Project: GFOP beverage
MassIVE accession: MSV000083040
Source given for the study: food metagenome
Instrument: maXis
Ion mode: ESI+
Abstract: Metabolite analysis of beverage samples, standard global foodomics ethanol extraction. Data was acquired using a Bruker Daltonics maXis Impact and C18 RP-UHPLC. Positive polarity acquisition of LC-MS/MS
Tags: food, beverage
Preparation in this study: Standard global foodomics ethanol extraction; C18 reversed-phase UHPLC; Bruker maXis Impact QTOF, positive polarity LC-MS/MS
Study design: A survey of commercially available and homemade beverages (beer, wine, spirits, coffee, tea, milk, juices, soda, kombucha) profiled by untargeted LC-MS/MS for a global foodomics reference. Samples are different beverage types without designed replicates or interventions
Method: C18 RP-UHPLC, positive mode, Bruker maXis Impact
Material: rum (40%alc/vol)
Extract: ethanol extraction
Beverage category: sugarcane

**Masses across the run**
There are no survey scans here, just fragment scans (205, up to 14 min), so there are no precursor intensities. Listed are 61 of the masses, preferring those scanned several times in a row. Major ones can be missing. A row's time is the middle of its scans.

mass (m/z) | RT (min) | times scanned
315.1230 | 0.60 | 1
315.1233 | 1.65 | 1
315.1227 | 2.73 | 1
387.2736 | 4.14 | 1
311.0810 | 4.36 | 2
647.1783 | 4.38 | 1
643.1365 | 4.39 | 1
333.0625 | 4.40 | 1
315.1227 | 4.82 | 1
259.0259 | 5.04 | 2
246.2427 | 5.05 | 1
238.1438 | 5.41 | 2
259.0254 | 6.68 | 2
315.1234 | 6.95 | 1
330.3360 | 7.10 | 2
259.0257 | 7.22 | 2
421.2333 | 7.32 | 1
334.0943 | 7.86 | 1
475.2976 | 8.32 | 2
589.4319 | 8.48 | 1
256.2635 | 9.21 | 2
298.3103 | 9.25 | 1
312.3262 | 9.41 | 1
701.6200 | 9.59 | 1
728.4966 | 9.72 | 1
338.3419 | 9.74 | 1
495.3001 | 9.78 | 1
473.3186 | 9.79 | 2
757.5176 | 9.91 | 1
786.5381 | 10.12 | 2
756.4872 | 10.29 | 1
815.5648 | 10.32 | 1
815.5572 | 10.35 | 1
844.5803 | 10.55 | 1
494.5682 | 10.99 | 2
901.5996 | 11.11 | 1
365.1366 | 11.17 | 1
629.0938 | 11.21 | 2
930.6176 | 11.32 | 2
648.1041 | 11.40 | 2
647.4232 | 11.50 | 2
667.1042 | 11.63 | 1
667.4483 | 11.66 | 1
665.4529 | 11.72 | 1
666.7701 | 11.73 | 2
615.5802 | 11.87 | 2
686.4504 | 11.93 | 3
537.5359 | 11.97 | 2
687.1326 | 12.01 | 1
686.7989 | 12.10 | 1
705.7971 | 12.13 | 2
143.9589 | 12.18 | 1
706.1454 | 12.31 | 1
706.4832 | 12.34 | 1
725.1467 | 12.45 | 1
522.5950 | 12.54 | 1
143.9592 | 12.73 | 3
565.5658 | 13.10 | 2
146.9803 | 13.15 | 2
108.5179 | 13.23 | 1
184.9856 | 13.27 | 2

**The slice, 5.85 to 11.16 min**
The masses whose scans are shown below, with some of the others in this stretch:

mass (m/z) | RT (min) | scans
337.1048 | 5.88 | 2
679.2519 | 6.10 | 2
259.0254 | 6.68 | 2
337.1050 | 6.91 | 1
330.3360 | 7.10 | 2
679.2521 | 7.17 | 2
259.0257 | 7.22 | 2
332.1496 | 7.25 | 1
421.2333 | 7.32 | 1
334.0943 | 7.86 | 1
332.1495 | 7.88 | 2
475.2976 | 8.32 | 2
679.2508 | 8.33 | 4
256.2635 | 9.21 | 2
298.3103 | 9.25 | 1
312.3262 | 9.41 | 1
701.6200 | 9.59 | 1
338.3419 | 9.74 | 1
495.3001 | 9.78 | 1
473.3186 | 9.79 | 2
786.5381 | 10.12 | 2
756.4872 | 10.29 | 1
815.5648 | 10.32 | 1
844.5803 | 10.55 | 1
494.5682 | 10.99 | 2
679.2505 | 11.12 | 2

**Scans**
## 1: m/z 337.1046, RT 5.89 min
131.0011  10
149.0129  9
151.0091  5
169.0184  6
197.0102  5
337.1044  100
The ion is C18H18NaO5+. Another ion of the same compound would help confirm this.

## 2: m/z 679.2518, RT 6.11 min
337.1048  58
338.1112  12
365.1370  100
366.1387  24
Ranked ion formulas (unconfirmed): C33H44O13P+, score 0.19. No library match.

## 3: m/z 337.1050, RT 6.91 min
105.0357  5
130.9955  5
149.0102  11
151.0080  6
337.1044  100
Ion formula probably C18H18NaO5+. Another ion of the same compound would help confirm this.

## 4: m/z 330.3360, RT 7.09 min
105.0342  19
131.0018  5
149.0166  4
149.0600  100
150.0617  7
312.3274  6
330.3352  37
The ion is C20H44NO2+.

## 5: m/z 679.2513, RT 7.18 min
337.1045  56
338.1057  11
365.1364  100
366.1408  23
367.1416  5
Ranked ion formulas (unconfirmed): C33H44O13P+, score 0.19. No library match.

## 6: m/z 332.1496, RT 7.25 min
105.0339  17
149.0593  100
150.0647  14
[M+NH4]+ of C18H18O5; probably Diethylene glycol dibenzoate, O=C(OCCOCCOC(=O)c1ccccc1)c1ccccc1 or a near isomer. Class: Benzene and substituted derivatives.
Fragment ions:
- 105.0339 = C7H5O+
- 149.0593 = C9H9O2+
Ranked candidates for C18H18O5 [M+NH4]+:
- Diethylene glycol dibenzoate, O=C(OCCOCCOC(=O)c1ccccc1)c1ccccc1, p=49%
- something else, p=51%

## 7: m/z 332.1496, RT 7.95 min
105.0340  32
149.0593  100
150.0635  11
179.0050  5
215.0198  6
[M+NH4]+ of C18H18O5; probably Diethylene glycol dibenzoate, O=C(OCCOCCOC(=O)c1ccccc1)c1ccccc1 or a near isomer. Class: Benzene and substituted derivatives.
Fragment ions:
- 105.0340 = C7H5O+
- 149.0593 = C9H9O2+
Ranked candidates for C18H18O5 [M+NH4]+:
- Diethylene glycol dibenzoate, O=C(OCCOCCOC(=O)c1ccccc1)c1ccccc1, p=49%
- something else, p=51%

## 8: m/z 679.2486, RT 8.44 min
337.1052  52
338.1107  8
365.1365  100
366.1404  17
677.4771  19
Ranked ion formulas (unconfirmed): C29H43O18+, score 0.09. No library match.

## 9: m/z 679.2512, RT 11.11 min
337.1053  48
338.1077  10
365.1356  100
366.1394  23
Ranked ion formulas (unconfirmed): C38H40NaO10+, score 0.08. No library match.

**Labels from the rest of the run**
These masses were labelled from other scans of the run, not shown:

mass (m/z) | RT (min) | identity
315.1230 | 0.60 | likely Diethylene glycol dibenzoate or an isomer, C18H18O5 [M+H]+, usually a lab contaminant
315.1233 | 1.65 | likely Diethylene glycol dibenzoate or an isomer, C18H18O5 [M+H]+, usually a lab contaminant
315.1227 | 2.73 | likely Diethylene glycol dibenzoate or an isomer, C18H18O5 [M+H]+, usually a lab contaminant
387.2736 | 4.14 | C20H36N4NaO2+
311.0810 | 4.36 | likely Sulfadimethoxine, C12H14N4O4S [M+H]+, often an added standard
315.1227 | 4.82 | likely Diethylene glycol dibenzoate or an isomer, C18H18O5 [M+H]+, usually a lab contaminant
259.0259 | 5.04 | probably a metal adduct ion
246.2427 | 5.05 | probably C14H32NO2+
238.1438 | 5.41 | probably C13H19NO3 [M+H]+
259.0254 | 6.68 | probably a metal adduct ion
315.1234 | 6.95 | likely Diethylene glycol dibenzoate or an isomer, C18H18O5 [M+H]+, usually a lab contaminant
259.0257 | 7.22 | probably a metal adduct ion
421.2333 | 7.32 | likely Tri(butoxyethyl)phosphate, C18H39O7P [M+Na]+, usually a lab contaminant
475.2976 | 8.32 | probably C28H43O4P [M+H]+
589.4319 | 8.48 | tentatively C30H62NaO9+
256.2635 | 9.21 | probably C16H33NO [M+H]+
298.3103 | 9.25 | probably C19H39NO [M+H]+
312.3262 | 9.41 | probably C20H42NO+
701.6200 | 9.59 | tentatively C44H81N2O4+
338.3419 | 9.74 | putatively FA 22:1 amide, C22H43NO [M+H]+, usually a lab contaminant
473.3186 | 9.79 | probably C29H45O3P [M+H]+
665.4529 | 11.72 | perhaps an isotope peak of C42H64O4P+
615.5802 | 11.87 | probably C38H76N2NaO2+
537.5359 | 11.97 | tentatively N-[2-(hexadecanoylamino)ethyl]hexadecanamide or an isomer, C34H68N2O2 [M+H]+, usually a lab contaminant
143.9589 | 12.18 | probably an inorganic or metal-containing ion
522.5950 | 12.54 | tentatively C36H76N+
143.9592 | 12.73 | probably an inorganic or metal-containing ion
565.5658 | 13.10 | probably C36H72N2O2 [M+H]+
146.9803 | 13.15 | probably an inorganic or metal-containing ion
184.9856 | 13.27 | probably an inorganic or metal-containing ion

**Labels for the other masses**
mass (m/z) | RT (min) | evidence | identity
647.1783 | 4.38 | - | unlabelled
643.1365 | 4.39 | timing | probably [2M+Na]+ of the molecule that gives 311.0810 (likely Sulfadimethoxine), often an added standard
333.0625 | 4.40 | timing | probably [M+Na]+ of the molecule that gives 311.0810 (likely Sulfadimethoxine), often an added standard
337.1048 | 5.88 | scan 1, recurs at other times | probably C18H18NaO5+ (perhaps background, or a peak's tail)
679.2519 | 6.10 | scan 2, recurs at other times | unlabelled (perhaps background, or a peak's tail)
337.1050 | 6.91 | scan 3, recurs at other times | tentatively C18H18NaO5+ (perhaps background, or a peak's tail)
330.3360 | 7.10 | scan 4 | probably C20H44NO2+
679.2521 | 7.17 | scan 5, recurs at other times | unlabelled (perhaps background, or a peak's tail)
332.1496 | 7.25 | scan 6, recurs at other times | likely Diethylene glycol dibenzoate or an isomer, C18H18O5 [M+NH4]+, usually a lab contaminant (perhaps background, or a peak's tail)
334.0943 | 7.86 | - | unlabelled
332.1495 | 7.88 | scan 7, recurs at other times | likely Diethylene glycol dibenzoate or an isomer, C18H18O5 [M+NH4]+, usually a lab contaminant (perhaps background, or a peak's tail)
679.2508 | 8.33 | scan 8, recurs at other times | unlabelled (perhaps background, or a peak's tail)
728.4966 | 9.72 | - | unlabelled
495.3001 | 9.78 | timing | probably [M+Na]+ of the molecule that gives 473.3186 (C29H45O3P)
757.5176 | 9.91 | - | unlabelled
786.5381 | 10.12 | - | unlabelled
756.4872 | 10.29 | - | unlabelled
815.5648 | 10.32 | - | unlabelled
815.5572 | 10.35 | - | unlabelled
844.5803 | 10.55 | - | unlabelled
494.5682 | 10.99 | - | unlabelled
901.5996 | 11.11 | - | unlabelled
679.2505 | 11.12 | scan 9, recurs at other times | unlabelled (perhaps background, or a peak's tail)
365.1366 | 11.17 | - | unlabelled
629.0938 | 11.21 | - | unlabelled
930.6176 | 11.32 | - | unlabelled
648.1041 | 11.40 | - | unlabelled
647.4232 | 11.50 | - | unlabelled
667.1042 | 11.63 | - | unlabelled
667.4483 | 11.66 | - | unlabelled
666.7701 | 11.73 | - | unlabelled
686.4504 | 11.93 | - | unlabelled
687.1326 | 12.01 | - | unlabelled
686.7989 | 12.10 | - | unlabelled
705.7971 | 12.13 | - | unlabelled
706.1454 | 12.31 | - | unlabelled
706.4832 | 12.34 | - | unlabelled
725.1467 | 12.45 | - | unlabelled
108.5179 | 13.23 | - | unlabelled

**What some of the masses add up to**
- At 4.36 min, 3 masses probably come from one molecule, likely Sulfadimethoxine (C12H14N4O4S), often an added standard: 311.0810 [M+H]+, 333.0625 [M+Na]+ and 643.1365 [2M+Na]+.
- At 9.79 min, 2 masses probably come from one molecule, C29H45O3P: 473.3186 [M+H]+ and 495.3001 [M+Na]+.